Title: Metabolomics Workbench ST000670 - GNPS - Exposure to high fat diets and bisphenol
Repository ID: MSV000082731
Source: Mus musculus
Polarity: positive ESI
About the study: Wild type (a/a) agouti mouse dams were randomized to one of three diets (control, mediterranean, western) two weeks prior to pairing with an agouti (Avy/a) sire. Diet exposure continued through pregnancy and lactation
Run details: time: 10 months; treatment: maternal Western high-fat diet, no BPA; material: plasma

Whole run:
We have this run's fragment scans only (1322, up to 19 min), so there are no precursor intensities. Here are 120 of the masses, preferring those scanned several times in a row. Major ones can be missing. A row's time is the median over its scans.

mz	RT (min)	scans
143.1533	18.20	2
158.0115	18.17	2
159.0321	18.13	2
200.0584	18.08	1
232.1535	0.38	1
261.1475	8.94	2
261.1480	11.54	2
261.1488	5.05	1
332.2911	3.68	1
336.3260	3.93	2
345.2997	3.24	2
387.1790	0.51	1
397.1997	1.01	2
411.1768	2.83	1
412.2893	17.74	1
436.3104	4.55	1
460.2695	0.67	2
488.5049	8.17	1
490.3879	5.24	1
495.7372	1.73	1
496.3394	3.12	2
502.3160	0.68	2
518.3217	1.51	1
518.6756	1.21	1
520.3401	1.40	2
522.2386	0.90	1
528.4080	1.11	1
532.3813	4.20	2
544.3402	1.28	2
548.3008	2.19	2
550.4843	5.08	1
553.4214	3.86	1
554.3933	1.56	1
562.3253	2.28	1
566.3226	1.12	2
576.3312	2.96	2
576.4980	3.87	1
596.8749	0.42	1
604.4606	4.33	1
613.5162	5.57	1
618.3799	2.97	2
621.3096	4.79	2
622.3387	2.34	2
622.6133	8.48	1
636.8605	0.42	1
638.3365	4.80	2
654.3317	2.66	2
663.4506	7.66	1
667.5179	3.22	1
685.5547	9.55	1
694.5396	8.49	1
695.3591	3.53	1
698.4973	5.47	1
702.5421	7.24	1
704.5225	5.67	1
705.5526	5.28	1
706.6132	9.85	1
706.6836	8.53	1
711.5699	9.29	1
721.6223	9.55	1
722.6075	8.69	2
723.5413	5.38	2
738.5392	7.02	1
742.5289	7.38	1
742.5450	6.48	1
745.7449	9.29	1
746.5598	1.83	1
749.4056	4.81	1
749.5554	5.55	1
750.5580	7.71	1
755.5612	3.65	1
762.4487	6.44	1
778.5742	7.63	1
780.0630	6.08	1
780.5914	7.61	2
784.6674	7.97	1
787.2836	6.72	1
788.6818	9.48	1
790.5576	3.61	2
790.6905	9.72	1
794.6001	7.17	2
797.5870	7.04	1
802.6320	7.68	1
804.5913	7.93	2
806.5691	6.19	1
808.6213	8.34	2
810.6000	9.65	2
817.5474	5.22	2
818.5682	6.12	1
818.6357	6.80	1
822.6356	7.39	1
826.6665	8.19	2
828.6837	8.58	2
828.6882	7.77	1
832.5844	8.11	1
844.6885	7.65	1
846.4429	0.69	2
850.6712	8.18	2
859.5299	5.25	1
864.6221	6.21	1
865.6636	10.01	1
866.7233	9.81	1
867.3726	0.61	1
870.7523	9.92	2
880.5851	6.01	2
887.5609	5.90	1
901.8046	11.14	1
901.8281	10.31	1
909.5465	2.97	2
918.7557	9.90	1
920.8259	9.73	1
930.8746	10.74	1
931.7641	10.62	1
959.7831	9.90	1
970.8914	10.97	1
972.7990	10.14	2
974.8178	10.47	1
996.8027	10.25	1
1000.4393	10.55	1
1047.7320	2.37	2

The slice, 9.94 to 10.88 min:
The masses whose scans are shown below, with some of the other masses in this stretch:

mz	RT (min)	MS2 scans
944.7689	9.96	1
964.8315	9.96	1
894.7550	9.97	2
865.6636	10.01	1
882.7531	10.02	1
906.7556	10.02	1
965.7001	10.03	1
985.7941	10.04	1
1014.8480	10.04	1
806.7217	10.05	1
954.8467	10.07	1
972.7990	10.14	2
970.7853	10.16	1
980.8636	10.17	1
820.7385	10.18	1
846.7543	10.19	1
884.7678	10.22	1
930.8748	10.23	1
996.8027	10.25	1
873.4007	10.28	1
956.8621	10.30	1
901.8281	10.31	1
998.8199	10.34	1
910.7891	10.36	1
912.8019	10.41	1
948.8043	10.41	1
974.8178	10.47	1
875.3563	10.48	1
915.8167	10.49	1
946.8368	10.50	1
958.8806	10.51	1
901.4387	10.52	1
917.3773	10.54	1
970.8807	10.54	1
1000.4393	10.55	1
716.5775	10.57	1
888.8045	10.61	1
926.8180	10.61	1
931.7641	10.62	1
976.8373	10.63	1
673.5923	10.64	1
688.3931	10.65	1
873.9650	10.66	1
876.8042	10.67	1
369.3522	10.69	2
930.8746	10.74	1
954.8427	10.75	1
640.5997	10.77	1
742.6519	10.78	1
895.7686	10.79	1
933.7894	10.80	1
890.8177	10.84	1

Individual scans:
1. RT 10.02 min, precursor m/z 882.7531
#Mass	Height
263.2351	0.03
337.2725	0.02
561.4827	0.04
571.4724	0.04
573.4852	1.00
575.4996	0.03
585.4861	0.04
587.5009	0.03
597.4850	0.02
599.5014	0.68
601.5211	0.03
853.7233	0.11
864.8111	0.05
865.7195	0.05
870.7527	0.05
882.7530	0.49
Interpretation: Lipid: TG 53:6 (C56H96O6, [M+NH4]+).
Annotated peaks:
  m/z 882.7530 C56H100NO6+ (precursor)
  m/z 853.7233 C55H97O6+ (loss of CH3N)
  m/z 599.5014 C39H67O4+
  m/z 573.4852 C37H65O4+

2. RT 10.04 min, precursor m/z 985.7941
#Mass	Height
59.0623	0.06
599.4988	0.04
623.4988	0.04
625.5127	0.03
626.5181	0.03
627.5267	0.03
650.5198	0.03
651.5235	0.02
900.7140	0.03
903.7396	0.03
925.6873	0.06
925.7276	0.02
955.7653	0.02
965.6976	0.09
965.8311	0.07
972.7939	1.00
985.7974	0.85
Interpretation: Composition C63H105N2O6+; not identified further. This ion alone may not settle the call. Confidence 0.95.
Annotated peaks:
  m/z 985.7974 C63H105N2O6+ (precursor)
  m/z 972.7939 C62H104N2O6+•

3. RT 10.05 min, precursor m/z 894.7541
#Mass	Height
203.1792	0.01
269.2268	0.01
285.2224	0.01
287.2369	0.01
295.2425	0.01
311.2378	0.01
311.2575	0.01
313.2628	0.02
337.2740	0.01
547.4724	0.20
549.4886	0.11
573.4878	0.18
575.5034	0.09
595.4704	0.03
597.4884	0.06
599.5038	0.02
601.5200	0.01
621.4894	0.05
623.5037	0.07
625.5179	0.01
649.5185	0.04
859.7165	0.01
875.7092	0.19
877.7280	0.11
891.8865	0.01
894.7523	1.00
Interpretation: [M+NH4]+ of TG 54:7, C57H96O6 (rule-based lipid annotation).
Annotated peaks:
  m/z 894.7523 C57H100NO6+ (precursor)
  m/z 877.7280 C57H97O6+ (loss of NH3)
  m/z 859.7165 C57H95O5+ (loss of H2O + NH3)
  m/z 649.5185 C43H69O4+
  m/z 623.5037 C41H67O4+
  m/z 621.4894 C41H65O4+
  m/z 599.5038 C39H67O4+
  m/z 597.4884 C39H65O4+
  m/z 595.4704 C39H63O4+
  m/z 575.5034 C37H67O4+
  m/z 573.4878 C37H65O4+
  m/z 549.4886 C35H65O4+
  m/z 547.4724 C35H63O4+
  m/z 337.2740 C21H37O3+
  m/z 311.2575 C19H35O3+
  m/z 287.2369 C20H31O+
  m/z 269.2268 C20H29+

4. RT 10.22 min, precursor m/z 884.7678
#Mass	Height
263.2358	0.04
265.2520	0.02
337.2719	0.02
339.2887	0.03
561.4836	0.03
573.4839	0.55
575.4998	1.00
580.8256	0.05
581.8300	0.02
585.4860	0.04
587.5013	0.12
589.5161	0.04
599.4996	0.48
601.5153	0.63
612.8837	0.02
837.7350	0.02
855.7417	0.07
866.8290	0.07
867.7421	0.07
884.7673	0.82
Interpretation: Level 3: TG 53:5 | C56H98O6 | [M+NH4]+.
Annotated peaks:
  m/z 884.7673 C56H102NO6+ (precursor)
  m/z 867.7421 C56H99O6+ (loss of NH3)
  m/z 855.7417 C55H99O6+ (loss of CH3N)
  m/z 601.5153 C39H69O4+
  m/z 599.4996 C39H67O4+
  m/z 587.5013 C38H67O4+
  m/z 585.4860 C38H65O4+
  m/z 575.4998 C37H67O4+
  m/z 573.4839 C37H65O4+
  m/z 263.2358 C18H31O+

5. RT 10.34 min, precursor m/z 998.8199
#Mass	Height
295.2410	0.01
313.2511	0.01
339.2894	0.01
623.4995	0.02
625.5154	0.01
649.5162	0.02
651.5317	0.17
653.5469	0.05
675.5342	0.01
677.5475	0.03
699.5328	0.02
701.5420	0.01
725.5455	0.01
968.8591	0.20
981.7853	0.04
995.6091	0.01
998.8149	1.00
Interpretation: [M+NH4]+ of TG 62:11, C65H104O6 (rule-based lipid annotation).
Annotated peaks:
  m/z 998.8149 C65H108NO6+ (precursor)
  m/z 981.7853 C65H105O6+ (loss of NH3)
  m/z 699.5328 C47H71O4+
  m/z 677.5475 C45H73O4+
  m/z 653.5469 C43H73O4+
  m/z 651.5317 C43H71O4+
  m/z 649.5162 C43H69O4+
  m/z 623.4995 C41H67O4+
  m/z 339.2894 C21H39O3+
  m/z 313.2511 C22H33O+

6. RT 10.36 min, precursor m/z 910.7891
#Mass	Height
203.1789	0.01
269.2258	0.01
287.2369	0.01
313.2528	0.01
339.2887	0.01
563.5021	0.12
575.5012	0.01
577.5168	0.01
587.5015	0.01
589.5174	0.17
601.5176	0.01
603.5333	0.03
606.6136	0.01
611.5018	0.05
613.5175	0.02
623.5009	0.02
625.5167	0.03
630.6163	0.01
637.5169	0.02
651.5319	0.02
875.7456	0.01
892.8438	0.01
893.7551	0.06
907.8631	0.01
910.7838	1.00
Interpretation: Lipid: TG 55:6 (C58H100O6, [M+NH4]+).
Annotated peaks:
  m/z 910.7838 C58H104NO6+ (precursor)
  m/z 893.7551 C58H101O6+ (loss of NH3)
  m/z 651.5319 C43H71O4+
  m/z 637.5169 C42H69O4+
  m/z 630.6163 C42H80NO2+
  m/z 625.5167 C41H69O4+
  m/z 623.5009 C41H67O4+
  m/z 613.5175 C40H69O4+
  m/z 611.5018 C40H67O4+
  m/z 606.6136 C40H80NO2+
  m/z 603.5333 C39H71O4+
  m/z 601.5176 C39H69O4+
  m/z 589.5174 C38H69O4+
  m/z 577.5168 C37H69O4+
  m/z 575.5012 C37H67O4+
  m/z 563.5021 C36H67O4+
  m/z 339.2887 C21H39O3+
  m/z 313.2528 C22H33O+
  m/z 287.2369 C20H31O+
  m/z 269.2258 C20H29+

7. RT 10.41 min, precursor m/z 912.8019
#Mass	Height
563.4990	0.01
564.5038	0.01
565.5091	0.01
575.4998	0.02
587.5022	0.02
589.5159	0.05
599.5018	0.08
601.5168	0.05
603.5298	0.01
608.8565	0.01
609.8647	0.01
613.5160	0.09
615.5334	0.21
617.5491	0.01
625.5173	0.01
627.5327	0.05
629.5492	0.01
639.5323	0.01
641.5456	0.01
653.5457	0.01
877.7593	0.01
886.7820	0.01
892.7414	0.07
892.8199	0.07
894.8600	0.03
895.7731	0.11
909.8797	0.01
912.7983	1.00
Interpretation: Level 3: TG 55:5 | C58H102O6 | [M+NH4]+. Sum composition; the individual chains are not resolved.
Annotated peaks:
  m/z 912.7983 C58H106NO6+ (precursor)
  m/z 895.7731 C58H103O6+ (loss of NH3)
  m/z 886.7820 C56H104NO6+ (loss of C2H2)
  m/z 877.7593 C58H101O5+ (loss of H2O + NH3)
  m/z 641.5456 C42H73O4+
  m/z 639.5323 C42H71O4+
  m/z 627.5327 C41H71O4+
  m/z 615.5334 C40H71O4+
  m/z 613.5160 C40H69O4+
  m/z 601.5168 C39H69O4+
  m/z 599.5018 C39H67O4+
  m/z 589.5159 C38H69O4+
  m/z 587.5022 C38H67O4+
  m/z 575.4998 C37H67O4+

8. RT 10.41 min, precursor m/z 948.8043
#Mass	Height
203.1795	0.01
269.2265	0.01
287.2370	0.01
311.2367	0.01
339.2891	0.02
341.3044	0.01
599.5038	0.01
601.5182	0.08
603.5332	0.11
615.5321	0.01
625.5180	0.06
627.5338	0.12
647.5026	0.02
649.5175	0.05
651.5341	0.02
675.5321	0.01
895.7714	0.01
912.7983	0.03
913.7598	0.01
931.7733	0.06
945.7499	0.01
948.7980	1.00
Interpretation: Composition C61H106NO6+; not identified further. Confidence 1.00. Likely class: Glycerolipids.
Annotated peaks:
  m/z 948.7980 C61H106NO6+ (precursor)
  m/z 931.7733 C61H103O6+ (loss of NH3)
  m/z 913.7598 C61H101O5+ (loss of H2O + NH3)
  m/z 895.7714 C58H103O6+ (loss of C3H3N)
  m/z 675.5321 C45H71O4+
  m/z 651.5341 C43H71O4+
  m/z 649.5175 C43H69O4+
  m/z 647.5026 C43H67O4+
  m/z 627.5338 C41H71O4+
  m/z 625.5180 C41H69O4+
  m/z 615.5321 C40H71O4+
  m/z 603.5332 C39H71O4+
  m/z 601.5182 C39H69O4+
  m/z 599.5038 C39H67O4+
  m/z 341.3044 C21H41O3+
  m/z 339.2891 C21H39O3+
  m/z 311.2367 C22H31O+
  m/z 287.2370 C20H31O+
  m/z 269.2265 C20H29+
  m/z 203.1795 C15H23+

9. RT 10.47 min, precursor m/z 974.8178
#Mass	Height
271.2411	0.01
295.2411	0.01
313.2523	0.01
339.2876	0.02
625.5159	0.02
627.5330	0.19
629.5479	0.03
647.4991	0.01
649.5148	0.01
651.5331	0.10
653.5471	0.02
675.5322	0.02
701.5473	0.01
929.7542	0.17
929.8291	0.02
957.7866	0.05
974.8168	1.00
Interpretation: Lipid: TG 60:9 (C63H104O6, [M+NH4]+).
Annotated peaks:
  m/z 974.8168 C63H108NO6+ (precursor)
  m/z 957.7866 C63H105O6+ (loss of NH3)
  m/z 929.7542 C61H101O6+ (loss of C2H7N)
  m/z 701.5473 C47H73O4+
  m/z 675.5322 C45H71O4+
  m/z 653.5471 C43H73O4+
  m/z 651.5331 C43H71O4+
  m/z 649.5148 C43H69O4+
  m/z 629.5479 C41H73O4+
  m/z 627.5330 C41H71O4+
  m/z 625.5159 C41H69O4+
  m/z 339.2876 C21H39O3+
  m/z 313.2523 C22H33O+

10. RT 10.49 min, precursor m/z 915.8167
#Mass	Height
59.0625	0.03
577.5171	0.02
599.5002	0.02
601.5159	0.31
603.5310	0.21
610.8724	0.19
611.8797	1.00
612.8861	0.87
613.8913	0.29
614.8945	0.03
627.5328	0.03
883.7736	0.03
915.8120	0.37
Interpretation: Ion formula probably C58H108NO6+. The selected precursor is its M+1 isotope peak.

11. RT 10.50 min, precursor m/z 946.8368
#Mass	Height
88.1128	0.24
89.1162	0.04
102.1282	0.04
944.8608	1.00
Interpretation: Ion formula probably C57H113NNaO7+. This ion alone may not settle the call.

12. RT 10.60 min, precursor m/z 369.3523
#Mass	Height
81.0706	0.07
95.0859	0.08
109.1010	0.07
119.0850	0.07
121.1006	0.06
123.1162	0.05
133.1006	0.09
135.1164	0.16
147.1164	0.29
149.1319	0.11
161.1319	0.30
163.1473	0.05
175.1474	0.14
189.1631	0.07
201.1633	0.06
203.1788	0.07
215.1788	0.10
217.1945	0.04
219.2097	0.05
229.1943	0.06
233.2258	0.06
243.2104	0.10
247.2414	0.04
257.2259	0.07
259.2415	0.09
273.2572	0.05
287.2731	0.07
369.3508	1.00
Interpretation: Composition C27H45+; not identified further. Confidence 1.00. Likely class: Steroids and steroid derivatives. May be an in-source fragment.
Annotated peaks:
  m/z 369.3508 C27H45+ (precursor)
  m/z 287.2731 C21H35+ (loss of C6H10)
  m/z 273.2572 C20H33+ (loss of C7H12)
  m/z 259.2415 C19H31+
  m/z 257.2259 C19H29+
  m/z 247.2414 C18H31+
  m/z 243.2104 C18H27+
  m/z 233.2258 C17H29+
  m/z 229.1943 C17H25+
  m/z 219.2097 C16H27+
  m/z 217.1945 C16H25+
  m/z 215.1788 C16H23+
  m/z 203.1788 C15H23+
  m/z 201.1633 C15H21+
  m/z 189.1631 C14H21+
  m/z 175.1474 C13H19+
  m/z 163.1473 C12H19+
  m/z 161.1319 C12H17+
  m/z 149.1319 C11H17+
  m/z 147.1164 C11H15+
  m/z 135.1164 C10H15+
  m/z 133.1006 C10H13+
  m/z 123.1162 C9H15+
  m/z 121.1006 C9H13+
  m/z 119.0850 C9H11+
  m/z 109.1010 C8H13+
  m/z 95.0859 C7H11+
  m/z 81.0706 C6H9+

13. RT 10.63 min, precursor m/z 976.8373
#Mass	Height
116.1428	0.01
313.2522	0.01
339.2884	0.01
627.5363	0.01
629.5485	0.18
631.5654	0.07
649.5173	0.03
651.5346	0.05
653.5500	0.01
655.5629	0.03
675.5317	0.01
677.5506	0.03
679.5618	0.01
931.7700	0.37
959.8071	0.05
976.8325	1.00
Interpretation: Level 3: TG 60:8 | C63H106O6 | [M+NH4]+.
Annotated peaks:
  m/z 976.8325 C63H110NO6+ (precursor)
  m/z 959.8071 C63H107O6+ (loss of NH3)
  m/z 931.7700 C61H103O6+ (loss of C2H7N)
  m/z 677.5506 C45H73O4+
  m/z 655.5629 C43H75O4+
  m/z 651.5346 C43H71O4+
  m/z 649.5173 C43H69O4+
  m/z 631.5654 C41H75O4+
  m/z 629.5485 C41H73O4+

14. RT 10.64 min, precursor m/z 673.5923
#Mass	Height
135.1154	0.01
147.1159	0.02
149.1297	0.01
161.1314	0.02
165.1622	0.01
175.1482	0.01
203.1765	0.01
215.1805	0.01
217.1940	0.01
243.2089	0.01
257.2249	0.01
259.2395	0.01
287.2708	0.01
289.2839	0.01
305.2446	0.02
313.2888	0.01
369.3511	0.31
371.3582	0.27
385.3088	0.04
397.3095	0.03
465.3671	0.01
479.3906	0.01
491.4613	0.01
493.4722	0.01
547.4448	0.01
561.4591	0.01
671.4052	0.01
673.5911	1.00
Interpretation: [M+H]+ of CE 20:4, C47H76O2. Confidence 0.91.
Annotated peaks:
  m/z 673.5911 C47H77O2+ (precursor)
  m/z 397.3095 C27H41O2+
  m/z 385.3088 C26H41O2+
  m/z 369.3511 C27H45+
  m/z 175.1482 C13H19+
  m/z 161.1314 C12H17+
  m/z 147.1159 C11H15+

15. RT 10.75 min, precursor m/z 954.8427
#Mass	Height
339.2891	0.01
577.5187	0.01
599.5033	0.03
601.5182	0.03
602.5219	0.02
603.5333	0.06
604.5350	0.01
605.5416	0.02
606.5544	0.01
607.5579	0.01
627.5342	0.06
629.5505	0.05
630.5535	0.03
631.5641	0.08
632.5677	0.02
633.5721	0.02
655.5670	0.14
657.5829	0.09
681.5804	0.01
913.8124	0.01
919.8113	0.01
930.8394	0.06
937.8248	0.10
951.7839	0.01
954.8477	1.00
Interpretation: Ion formula probably C61H112NO6+.
Annotated peaks:
  m/z 954.8477 C61H112NO6+ (precursor)
  m/z 937.8248 C61H109O6+ (loss of NH3)
  m/z 919.8113 C61H107O5+ (loss of H2O + NH3)
  m/z 681.5804 C45H77O4+
  m/z 657.5829 C43H77O4+
  m/z 655.5670 C43H75O4+
  m/z 633.5721 C40H75NO4+•
  m/z 631.5641 C41H75O4+
  m/z 630.5535 C41H74O4+•
  m/z 629.5505 C41H73O4+
  m/z 627.5342 C41H71O4+
  m/z 603.5333 C39H71O4+
  m/z 601.5182 C39H69O4+
  m/z 599.5033 C39H67O4+
  m/z 577.5187 C37H69O4+

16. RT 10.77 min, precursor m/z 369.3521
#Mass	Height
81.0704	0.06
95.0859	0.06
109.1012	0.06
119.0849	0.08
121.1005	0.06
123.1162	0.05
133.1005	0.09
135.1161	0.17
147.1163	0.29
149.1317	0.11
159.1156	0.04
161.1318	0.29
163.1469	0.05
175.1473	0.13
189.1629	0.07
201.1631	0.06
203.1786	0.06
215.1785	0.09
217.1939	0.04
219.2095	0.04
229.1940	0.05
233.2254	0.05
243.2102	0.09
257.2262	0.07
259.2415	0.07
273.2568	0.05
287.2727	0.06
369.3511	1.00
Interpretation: Composition C27H45+; not identified further. Confidence 1.00. Likely class: Steroids and steroid derivatives.
Annotated peaks:
  m/z 369.3511 C27H45+ (precursor)
  m/z 287.2727 C21H35+ (loss of C6H10)
  m/z 273.2568 C20H33+ (loss of C7H12)
  m/z 259.2415 C19H31+
  m/z 257.2262 C19H29+
  m/z 243.2102 C18H27+
  m/z 233.2254 C17H29+
  m/z 229.1940 C17H25+
  m/z 219.2095 C16H27+
  m/z 217.1939 C16H25+
  m/z 215.1785 C16H23+
  m/z 203.1786 C15H23+
  m/z 201.1631 C15H21+
  m/z 189.1629 C14H21+
  m/z 175.1473 C13H19+
  m/z 163.1469 C12H19+
  m/z 161.1318 C12H17+
  m/z 159.1156 C12H15+
  m/z 149.1317 C11H17+
  m/z 147.1163 C11H15+
  m/z 135.1161 C10H15+
  m/z 133.1005 C10H13+
  m/z 123.1162 C9H15+
  m/z 121.1005 C9H13+
  m/z 119.0849 C9H11+
  m/z 109.1012 C8H13+
  m/z 95.0859 C7H11+
  m/z 81.0704 C6H9+

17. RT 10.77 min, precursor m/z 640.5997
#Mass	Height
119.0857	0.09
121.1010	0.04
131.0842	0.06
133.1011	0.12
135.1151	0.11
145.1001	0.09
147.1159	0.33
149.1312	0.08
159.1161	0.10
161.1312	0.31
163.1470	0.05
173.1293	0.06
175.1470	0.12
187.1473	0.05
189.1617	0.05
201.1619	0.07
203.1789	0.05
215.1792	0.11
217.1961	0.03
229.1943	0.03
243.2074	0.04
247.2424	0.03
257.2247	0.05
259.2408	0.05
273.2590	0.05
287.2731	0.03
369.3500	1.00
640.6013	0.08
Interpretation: Lipid: CE 16:1 (C43H74O2, [M+NH4]+).
Annotated peaks:
  m/z 640.6013 C43H78NO2+ (precursor)
  m/z 369.3500 C27H45+
  m/z 273.2590 C20H33+
  m/z 259.2408 C19H31+
  m/z 257.2247 C19H29+
  m/z 215.1792 C16H23+
  m/z 203.1789 C15H23+
  m/z 187.1473 C14H19+
  m/z 175.1470 C13H19+
  m/z 163.1470 C12H19+
  m/z 161.1312 C12H17+
  m/z 159.1161 C12H15+
  m/z 149.1312 C11H17+
  m/z 147.1159 C11H15+
  m/z 145.1001 C11H13+
  m/z 133.1011 C10H13+
  m/z 119.0857 C9H11+

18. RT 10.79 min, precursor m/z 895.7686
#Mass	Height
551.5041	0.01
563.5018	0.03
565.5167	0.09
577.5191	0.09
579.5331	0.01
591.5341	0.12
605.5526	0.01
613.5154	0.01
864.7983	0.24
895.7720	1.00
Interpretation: Ion formula probably C56H104NaO6+. This ion alone may not settle the call. Confidence 0.66.
Annotated peaks:
  m/z 895.7720 C56H104NaO6+ (precursor)
  m/z 605.5526 C39H73O4+

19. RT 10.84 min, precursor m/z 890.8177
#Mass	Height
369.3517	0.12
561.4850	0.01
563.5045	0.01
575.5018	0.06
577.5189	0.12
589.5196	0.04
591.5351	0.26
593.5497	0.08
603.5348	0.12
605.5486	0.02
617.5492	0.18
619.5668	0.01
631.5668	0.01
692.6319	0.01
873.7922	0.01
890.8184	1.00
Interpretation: [M+NH4]+ of TG 53:2, C56H104O6 (rule-based lipid annotation).
Annotated peaks:
  m/z 890.8184 C56H108NO6+ (precursor)
  m/z 873.7922 C56H105O6+ (loss of NH3)
  m/z 631.5668 C41H75O4+
  m/z 617.5492 C40H73O4+
  m/z 605.5486 C39H73O4+
  m/z 603.5348 C39H71O4+
  m/z 593.5497 C38H73O4+
  m/z 591.5351 C38H71O4+
  m/z 589.5196 C38H69O4+
  m/z 577.5189 C37H69O4+
  m/z 575.5018 C37H67O4+
  m/z 369.3517 C27H45+

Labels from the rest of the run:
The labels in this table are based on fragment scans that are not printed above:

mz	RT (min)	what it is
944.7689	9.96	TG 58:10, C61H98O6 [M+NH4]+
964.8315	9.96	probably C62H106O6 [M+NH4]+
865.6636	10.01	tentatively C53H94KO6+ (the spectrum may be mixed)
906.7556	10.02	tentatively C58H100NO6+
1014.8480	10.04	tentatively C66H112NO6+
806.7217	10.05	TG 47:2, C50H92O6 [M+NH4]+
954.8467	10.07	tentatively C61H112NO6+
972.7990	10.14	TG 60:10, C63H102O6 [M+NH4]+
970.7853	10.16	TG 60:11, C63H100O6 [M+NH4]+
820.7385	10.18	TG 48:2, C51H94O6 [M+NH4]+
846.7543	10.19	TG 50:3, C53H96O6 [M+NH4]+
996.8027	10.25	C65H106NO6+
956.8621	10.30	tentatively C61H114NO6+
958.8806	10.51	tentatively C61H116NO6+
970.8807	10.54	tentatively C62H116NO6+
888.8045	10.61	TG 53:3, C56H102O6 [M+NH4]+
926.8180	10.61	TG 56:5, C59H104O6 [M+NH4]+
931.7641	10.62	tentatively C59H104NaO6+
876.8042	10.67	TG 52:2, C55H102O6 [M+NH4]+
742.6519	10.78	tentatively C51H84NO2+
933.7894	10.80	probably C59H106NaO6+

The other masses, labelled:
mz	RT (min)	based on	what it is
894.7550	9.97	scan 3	TG 54:7, C57H96O6 [M+NH4]+
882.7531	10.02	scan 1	TG 53:6, C56H96O6 [M+NH4]+
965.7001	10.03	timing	probably [M+K]+ of the molecule that gives 944.7689 (TG 58:10)
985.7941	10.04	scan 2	probably C63H105N2O6+
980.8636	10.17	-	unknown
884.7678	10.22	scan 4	TG 53:5, C56H98O6 [M+NH4]+
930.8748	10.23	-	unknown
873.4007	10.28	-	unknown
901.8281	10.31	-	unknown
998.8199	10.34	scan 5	TG 62:11, C65H104O6 [M+NH4]+
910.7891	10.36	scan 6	TG 55:6, C58H100O6 [M+NH4]+
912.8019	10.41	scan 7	TG 55:5, C58H102O6 [M+NH4]+
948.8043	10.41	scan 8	C61H106NO6+
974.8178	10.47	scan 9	TG 60:9, C63H104O6 [M+NH4]+
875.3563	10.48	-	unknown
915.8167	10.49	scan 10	perhaps an isotope peak of C58H108NO6+
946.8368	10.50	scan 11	tentatively C57H113NNaO7+
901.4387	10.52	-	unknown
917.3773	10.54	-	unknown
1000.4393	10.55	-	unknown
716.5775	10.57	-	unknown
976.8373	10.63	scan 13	TG 60:8, C63H106O6 [M+NH4]+
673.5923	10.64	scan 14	CE 20:4, C47H76O2 [M+H]+
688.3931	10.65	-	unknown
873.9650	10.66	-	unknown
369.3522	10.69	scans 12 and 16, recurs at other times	C27H45+ (perhaps background, or a peak's tail)
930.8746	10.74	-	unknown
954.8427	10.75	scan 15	tentatively C61H112NO6+
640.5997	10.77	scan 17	CE 16:1, C43H74O2 [M+NH4]+
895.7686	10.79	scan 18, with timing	probably [M+Na]+ of the molecule that gives 890.8177 (TG 53:2)
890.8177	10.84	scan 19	TG 53:2, C56H104O6 [M+NH4]+

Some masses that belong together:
- At 9.96 min, 2 masses probably come from one molecule, TG 58:10 (C61H98O6): 944.7689 [M+NH4]+ and 965.7001 [M+K]+.
- At 10.84 min, 2 masses probably come from one molecule, TG 53:2 (C56H104O6): 890.8177 [M+NH4]+ and 895.7686 [M+Na]+.